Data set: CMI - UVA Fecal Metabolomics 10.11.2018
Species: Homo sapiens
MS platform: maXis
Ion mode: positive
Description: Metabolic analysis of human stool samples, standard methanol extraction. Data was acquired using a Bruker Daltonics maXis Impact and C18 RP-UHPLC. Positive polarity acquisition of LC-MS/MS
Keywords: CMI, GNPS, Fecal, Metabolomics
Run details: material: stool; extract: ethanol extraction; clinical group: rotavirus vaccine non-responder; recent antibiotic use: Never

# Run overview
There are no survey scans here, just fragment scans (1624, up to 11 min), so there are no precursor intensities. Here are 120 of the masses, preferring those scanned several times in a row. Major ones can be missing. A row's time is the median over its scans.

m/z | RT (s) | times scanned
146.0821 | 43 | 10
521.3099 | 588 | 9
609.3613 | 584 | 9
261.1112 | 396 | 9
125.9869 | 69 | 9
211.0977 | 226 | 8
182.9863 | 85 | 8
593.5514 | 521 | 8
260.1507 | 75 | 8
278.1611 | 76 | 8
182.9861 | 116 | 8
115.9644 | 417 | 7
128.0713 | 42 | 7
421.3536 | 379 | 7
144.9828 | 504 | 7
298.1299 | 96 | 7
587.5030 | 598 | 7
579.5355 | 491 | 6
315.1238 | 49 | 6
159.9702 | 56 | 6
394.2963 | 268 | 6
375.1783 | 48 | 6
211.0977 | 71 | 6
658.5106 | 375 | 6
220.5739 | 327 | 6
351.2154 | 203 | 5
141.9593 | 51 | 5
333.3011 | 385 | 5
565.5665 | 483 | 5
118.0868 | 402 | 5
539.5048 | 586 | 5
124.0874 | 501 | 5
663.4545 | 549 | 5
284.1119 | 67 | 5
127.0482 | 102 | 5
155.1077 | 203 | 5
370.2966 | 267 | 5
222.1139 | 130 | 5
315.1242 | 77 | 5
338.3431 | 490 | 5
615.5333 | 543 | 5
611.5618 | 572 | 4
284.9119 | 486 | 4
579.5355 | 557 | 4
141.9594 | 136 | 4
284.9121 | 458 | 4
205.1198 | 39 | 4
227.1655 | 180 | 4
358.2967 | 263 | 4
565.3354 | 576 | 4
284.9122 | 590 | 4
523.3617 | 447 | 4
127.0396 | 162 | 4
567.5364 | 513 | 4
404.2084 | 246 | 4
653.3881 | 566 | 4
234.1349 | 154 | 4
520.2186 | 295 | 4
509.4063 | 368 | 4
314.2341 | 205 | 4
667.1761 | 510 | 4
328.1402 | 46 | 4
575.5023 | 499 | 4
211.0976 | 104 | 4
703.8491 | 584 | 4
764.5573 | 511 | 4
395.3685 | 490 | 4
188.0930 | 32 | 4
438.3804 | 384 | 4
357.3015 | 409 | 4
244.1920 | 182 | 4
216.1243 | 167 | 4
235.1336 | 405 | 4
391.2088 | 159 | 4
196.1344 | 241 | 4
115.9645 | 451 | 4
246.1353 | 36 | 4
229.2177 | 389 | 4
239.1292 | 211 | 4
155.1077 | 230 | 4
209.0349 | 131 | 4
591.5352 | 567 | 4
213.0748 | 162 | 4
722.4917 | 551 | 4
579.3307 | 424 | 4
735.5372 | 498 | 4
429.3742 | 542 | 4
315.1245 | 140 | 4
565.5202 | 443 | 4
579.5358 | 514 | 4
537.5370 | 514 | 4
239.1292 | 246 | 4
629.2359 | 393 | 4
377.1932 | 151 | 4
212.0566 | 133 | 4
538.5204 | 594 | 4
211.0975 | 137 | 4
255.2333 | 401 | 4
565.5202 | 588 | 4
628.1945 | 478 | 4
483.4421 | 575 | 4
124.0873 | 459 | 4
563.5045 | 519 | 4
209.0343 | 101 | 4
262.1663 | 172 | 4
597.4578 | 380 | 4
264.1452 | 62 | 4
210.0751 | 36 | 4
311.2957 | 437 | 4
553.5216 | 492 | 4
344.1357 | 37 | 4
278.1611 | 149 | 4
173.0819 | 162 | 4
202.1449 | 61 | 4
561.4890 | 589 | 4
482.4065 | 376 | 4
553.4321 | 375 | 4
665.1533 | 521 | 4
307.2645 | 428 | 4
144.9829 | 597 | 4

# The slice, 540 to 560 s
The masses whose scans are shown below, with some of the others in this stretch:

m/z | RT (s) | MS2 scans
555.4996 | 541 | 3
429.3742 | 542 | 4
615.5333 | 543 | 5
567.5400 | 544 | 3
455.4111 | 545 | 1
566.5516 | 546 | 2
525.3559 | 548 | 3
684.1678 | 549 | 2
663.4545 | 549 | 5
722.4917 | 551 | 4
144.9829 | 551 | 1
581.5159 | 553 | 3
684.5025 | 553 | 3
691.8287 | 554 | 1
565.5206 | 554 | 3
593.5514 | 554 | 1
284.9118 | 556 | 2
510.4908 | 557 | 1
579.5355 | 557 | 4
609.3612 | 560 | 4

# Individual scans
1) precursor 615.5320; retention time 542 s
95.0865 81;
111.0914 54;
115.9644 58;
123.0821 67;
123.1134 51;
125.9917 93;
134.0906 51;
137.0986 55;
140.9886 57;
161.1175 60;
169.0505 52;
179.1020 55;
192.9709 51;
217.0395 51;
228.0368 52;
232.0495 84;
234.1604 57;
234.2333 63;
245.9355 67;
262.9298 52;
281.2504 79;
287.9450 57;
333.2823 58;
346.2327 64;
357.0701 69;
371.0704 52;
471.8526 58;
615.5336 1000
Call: Best ion formula, uncertain: C38H72NaO4+. This ion alone may not settle the call.

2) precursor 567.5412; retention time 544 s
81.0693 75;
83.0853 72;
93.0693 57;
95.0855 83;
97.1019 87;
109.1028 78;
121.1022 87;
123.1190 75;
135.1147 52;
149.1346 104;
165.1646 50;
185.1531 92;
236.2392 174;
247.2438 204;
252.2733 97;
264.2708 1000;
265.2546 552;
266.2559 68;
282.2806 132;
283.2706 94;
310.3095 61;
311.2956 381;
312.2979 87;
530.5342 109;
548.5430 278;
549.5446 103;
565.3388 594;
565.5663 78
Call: Small ions: 165.1646 C12H21+, 121.1022 C9H13+, 97.1019 C7H13+, 95.0855 C7H11+, 83.0853 C6H11+. No confident formula. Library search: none.

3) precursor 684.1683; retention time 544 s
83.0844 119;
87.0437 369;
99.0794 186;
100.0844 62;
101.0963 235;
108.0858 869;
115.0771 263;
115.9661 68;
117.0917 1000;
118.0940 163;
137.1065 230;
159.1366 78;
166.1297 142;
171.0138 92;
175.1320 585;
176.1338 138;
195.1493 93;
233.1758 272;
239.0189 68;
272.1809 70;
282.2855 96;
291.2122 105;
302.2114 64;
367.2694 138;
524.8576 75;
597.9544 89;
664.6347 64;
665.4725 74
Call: Small ions: 117.0917 C6H13O2+, 87.0437 C4H7O2+. No confident formula. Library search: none.

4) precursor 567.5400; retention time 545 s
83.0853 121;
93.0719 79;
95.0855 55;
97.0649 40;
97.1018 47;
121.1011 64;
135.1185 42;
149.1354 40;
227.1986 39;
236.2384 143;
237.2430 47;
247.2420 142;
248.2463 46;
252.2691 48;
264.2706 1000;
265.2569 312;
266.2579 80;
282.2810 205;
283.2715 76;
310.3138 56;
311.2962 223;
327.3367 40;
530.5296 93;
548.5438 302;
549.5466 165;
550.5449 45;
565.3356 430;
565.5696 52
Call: Ion formula C36H71O4+; adduct and structure open. This scan alone may not settle the call. Much of the strong signal is not assigned to this ion.

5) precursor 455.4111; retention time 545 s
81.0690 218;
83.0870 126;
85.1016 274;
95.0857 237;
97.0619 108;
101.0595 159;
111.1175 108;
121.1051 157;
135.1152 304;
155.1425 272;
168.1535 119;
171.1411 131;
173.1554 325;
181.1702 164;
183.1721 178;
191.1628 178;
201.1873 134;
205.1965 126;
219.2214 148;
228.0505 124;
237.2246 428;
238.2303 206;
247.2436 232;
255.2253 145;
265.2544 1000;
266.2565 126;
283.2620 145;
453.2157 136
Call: Best ion formula, uncertain: C28H55O4+.

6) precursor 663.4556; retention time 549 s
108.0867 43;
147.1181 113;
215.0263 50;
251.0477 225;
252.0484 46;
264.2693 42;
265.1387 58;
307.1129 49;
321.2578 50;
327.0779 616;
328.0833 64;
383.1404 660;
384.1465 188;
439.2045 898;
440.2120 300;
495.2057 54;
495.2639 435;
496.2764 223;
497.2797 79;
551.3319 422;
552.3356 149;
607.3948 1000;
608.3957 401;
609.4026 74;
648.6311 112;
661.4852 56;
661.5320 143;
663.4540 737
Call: Likely Tris(2,4-di-tert-butylphenyl)phosphate, CC(C)(C)c1ccc(OP(=O)(Oc2ccc(C(C)(C)C)cc2C(C)(C)C)Oc2ccc(C(C)(C)C)cc2C(C)(C)C)c(C(C)(C)C)c1 (C42H63O4P, [M+H]+). (p = 0.81). Likely class: Organic phosphoric acids and derivatives.
Assigned peaks:
  147.1181: C11H15+
  251.0477: C12H12O4P+
  307.1129: C23H15O+
  439.2045: C26H32O4P+
  440.2120: C26H33O4P+•
  496.2764: C30H41O4P+•
  551.3319: C34H48O4P+
  607.3948: C38H56O4P+ loss of C4H8
  663.4540: C42H64O4P+ (precursor)
Candidates for C42H63O4P [M+H]+, with the chance of each:
  Tris(2,4-di-tert-butylphenyl)phosphate, CC(C)(C)c1ccc(OP(=O)(Oc2ccc(C(C)(C)C)cc2C(C)(C)C)Oc2ccc(C(C)(C)C)cc2C(C)(C)C)c(C(C)(C)C)c1, p=0.81
  other, p=0.19

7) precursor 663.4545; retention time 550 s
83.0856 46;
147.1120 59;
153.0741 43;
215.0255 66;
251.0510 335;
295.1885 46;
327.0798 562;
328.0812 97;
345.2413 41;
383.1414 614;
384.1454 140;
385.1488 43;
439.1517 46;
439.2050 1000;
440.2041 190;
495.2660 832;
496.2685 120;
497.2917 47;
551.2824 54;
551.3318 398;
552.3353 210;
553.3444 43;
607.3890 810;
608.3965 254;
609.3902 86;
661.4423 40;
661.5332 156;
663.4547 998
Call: Likely Tris(2,4-di-tert-butylphenyl)phosphate, CC(C)(C)c1ccc(OP(=O)(Oc2ccc(C(C)(C)C)cc2C(C)(C)C)Oc2ccc(C(C)(C)C)cc2C(C)(C)C)c(C(C)(C)C)c1 (C42H63O4P, [M+H]+). (p = 0.79). Likely class: Organic phosphoric acids and derivatives.
Assigned peaks:
  83.0856: C6H11+
  327.0798: C18H16O4P+
  383.1414: C22H24O4P+
  439.2050: C26H32O4P+
  495.2660: C30H40O4P+
  551.3318: C34H48O4P+
  553.3444: C34H50O4P+
  663.4547: C42H64O4P+ (precursor)
Candidates for C42H63O4P [M+H]+, with the chance of each:
  Tris(2,4-di-tert-butylphenyl)phosphate, CC(C)(C)c1ccc(OP(=O)(Oc2ccc(C(C)(C)C)cc2C(C)(C)C)Oc2ccc(C(C)(C)C)cc2C(C)(C)C)c(C(C)(C)C)c1, p=0.79
  other, p=0.21

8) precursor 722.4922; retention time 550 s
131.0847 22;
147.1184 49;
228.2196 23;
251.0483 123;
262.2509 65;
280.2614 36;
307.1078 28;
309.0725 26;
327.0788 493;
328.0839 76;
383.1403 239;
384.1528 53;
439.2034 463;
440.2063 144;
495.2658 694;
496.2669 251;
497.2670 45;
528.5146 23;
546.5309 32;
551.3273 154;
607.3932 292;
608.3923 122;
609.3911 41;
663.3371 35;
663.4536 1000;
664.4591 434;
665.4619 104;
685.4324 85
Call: Best ion formula, uncertain: C44H69NO5P+. (p = 0.58).
Assigned peaks:
  147.1184: C11H15+
  251.0483: C12H12O4P+
  327.0788: C18H16O4P+
  439.2034: C26H32O4P+
  495.2658: C30H40O4P+
  607.3932: C38H56O4P+
  608.3923: C37H55NO4P+
  663.4536: C42H64O4P+ loss of C2H5NO

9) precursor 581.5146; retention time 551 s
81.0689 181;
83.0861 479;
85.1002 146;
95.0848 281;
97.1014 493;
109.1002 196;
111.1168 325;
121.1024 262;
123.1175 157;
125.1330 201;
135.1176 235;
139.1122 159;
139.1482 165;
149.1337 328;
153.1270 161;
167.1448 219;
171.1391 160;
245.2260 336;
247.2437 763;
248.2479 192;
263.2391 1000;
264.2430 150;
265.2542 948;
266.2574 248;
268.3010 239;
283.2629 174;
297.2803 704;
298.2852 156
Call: Likely formula C36H68O5 ([M+H]+, ion C36H69O5+). (p = 0.76).
Assigned peaks:
  83.0861: C6H11+
  97.1014: C7H13+
  111.1168: C8H15+
  121.1024: C9H13+
  123.1175: C9H15+
  125.1330: C9H17+
  135.1176: C10H15+
  139.1122: C9H15O+
  139.1482: C10H19+
  149.1337: C11H17+
  167.1448: C11H19O+
  171.1391: C10H19O2+
  247.2437: C18H31+
  263.2391: C18H31O+
  265.2542: C18H33O+
  297.2803: C19H37O2+
Candidates for C36H68O5 [M+H]+, with the chance of each:
  [(Z,12R)-12-hydroxyoctadec-9-enoyl] 12-hydroxyoctadecanoate, CCCCCCC(O)CC=CCCCCCCCC(=O)OC(=O)CCCCCCCCCCC(O)CCCCCC, p=0.36
  12-[(Z,12R)-12-hydroxyoctadec-9-enoyl]oxyoctadecanoic acid, CCCCCCC(O)CC=CCCCCCCCC(=O)OC(CCCCCC)CCCCCCCCCCC(=O)O, p=0.11
  10-[(E)-17-carboxyheptadec-6-en-9-yl]oxyoctadecanoic acid, CCCCCC=CCC(CCCCCCCCC(=O)O)OC(CCCCCCCC)CCCCCCCCC(=O)O, p=0.03
  other, p=0.50

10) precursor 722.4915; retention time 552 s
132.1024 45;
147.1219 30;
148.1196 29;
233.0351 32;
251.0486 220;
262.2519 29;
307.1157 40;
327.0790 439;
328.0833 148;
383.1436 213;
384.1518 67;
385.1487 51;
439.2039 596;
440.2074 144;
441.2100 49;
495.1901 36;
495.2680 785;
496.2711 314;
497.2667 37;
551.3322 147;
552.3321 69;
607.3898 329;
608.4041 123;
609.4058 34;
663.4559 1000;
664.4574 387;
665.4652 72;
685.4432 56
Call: Best ion formula, uncertain: C44H69NO5P+. (p = 0.58).
Assigned peaks:
  251.0486: C12H12O4P+
  327.0790: C18H16O4P+
  439.2039: C26H32O4P+
  495.2680: C30H40O4P+
  551.3322: C34H48O4P+
  663.4559: C42H64O4P+ loss of C2H5NO

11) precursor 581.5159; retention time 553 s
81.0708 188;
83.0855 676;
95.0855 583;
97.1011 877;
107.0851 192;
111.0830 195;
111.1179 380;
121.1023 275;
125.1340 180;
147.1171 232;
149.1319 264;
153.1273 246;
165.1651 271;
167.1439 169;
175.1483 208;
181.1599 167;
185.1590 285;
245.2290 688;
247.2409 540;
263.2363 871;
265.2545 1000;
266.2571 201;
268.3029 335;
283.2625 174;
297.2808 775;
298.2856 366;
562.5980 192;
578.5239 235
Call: Likely formula C36H68O5 ([M+H]+, ion C36H69O5+). (p = 0.75).
Assigned peaks:
  81.0708: C6H9+
  83.0855: C6H11+
  95.0855: C7H11+
  97.1011: C7H13+
  107.0851: C8H11+
  111.1179: C8H15+
  121.1023: C9H13+
  125.1340: C9H17+
  147.1171: C11H15+
  153.1273: C10H17O+
  165.1651: C12H21+
  167.1439: C11H19O+
  175.1483: C13H19+
  181.1599: C12H21O+
  265.2545: C18H33O+
  297.2808: C19H37O2+
Candidates for C36H68O5 [M+H]+, with the chance of each:
  [(Z,12R)-12-hydroxyoctadec-9-enoyl] 12-hydroxyoctadecanoate, CCCCCCC(O)CC=CCCCCCCCC(=O)OC(=O)CCCCCCCCCCC(O)CCCCCC, p=0.36
  12-[(Z,12R)-12-hydroxyoctadec-9-enoyl]oxyoctadecanoic acid, CCCCCCC(O)CC=CCCCCCCCC(=O)OC(CCCCCC)CCCCCCCCCCC(=O)O, p=0.11
  10-[(E)-17-carboxyheptadec-6-en-9-yl]oxyoctadecanoic acid, CCCCCC=CCC(CCCCCCCCC(=O)O)OC(CCCCCCCC)CCCCCCCCC(=O)O, p=0.03
  other, p=0.50

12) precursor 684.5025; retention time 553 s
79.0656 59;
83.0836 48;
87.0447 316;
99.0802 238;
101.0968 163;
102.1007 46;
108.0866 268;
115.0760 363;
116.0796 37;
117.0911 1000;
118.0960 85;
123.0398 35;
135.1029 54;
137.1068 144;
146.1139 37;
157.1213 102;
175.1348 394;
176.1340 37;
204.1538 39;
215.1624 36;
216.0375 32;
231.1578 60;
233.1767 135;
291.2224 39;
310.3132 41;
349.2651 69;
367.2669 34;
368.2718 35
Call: Small ions: 135.1029 C6H15O3+, 115.0760 C6H11O2+, 101.0968 C6H13O+, 87.0447 C4H7O2+. No confident formula. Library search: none.

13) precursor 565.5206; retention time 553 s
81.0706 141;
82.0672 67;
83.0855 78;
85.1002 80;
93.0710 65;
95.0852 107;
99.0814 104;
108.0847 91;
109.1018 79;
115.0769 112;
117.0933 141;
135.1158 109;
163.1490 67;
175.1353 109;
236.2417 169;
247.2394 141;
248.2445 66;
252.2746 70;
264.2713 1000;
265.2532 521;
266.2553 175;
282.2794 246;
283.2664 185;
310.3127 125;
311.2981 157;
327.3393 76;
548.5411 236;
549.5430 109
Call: Best ion formula, uncertain: C36H69O4+. Much of the strong signal is not assigned to this ion.

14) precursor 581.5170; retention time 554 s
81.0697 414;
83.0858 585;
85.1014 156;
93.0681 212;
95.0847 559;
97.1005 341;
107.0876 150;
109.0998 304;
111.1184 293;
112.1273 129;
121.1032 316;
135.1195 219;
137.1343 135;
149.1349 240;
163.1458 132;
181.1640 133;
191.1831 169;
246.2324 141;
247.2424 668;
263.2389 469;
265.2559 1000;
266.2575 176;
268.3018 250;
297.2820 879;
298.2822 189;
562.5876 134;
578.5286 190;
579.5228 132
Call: Best ion formula, uncertain: C36H69O5+. Much of the strong signal is not assigned to this ion.

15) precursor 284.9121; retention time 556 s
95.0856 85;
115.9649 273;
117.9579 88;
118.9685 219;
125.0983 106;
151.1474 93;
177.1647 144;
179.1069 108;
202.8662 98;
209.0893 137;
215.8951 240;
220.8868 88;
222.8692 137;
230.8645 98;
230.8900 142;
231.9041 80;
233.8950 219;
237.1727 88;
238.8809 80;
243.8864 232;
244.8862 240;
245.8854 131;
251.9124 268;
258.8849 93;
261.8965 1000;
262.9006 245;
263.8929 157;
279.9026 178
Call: Likely inorganic or metal-containing ion. (p = 0.65)

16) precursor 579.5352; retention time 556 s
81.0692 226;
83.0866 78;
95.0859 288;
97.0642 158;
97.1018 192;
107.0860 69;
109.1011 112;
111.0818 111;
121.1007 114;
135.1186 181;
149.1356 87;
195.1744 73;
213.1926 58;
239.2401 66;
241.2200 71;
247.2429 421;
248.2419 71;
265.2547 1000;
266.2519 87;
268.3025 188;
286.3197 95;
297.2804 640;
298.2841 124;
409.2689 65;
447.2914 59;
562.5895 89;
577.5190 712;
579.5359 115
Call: Best ion formula, uncertain: C37H71O4+. (p = 0.82).
Assigned peaks:
  83.0866: C6H11+
  95.0859: C7H11+
  97.1018: C7H13+
  107.0860: C8H11+
  109.1011: C8H13+
  111.0818: C7H11O+
  195.1744: C13H23O+
  247.2429: C18H31+
  265.2547: C18H33O+
  297.2804: C19H37O2+
  579.5359: C37H71O4+ (precursor)

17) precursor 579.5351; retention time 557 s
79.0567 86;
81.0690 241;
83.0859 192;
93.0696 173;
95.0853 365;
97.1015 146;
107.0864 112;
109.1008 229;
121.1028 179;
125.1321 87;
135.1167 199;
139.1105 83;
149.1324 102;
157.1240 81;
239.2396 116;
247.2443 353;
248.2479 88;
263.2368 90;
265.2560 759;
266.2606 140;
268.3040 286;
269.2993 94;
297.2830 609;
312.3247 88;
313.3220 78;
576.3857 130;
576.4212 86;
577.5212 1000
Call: Best ion formula, uncertain: C37H71O4+.

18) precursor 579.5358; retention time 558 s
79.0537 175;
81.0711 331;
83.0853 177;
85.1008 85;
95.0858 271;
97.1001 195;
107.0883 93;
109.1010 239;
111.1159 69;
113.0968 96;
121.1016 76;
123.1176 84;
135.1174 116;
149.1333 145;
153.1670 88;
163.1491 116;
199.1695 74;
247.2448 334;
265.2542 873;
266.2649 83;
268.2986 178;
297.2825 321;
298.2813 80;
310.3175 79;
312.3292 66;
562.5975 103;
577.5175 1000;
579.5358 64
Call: Best ion formula, uncertain: C37H71O4+. (p = 0.82).
Assigned peaks:
  79.0537: C6H7+
  81.0711: C6H9+
  83.0853: C6H11+
  85.1008: C6H13+
  95.0858: C7H11+
  109.1010: C8H13+
  113.0968: C7H13O+
  121.1016: C9H13+
  123.1176: C9H15+
  135.1174: C10H15+
  149.1333: C11H17+
  163.1491: C12H19+
  199.1695: C12H23O2+
  265.2542: C18H33O+
  579.5358: C37H71O4+ (precursor)

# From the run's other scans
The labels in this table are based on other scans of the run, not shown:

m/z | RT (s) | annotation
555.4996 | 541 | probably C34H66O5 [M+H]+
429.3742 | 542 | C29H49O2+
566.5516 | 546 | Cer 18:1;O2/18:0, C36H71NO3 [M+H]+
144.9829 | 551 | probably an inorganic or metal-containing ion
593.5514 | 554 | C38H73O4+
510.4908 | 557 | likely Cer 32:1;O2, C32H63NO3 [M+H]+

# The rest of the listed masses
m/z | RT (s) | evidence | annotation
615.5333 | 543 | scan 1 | tentatively C38H72NaO4+
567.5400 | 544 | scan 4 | probably C36H71O4+ (the spectrum may be mixed)
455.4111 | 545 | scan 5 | tentatively C28H55O4+
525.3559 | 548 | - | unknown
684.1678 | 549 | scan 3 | unknown
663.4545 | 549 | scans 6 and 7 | likely Tris(2,4-di-tert-butylphenyl)phosphate, C42H63O4P [M+H]+, usually a lab contaminant
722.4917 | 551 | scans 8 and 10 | tentatively C44H69NO5P+
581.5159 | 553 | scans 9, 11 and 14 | probably C36H68O5 [M+H]+
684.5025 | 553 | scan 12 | unknown
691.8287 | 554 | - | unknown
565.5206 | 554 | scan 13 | tentatively C36H69O4+ (the spectrum may be mixed)
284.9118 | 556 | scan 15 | probably an inorganic or metal-containing ion
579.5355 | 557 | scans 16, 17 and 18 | tentatively C37H71O4+
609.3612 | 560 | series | probably a PEG-type polymer or detergent, in a series 44.026 Da apart in neutral mass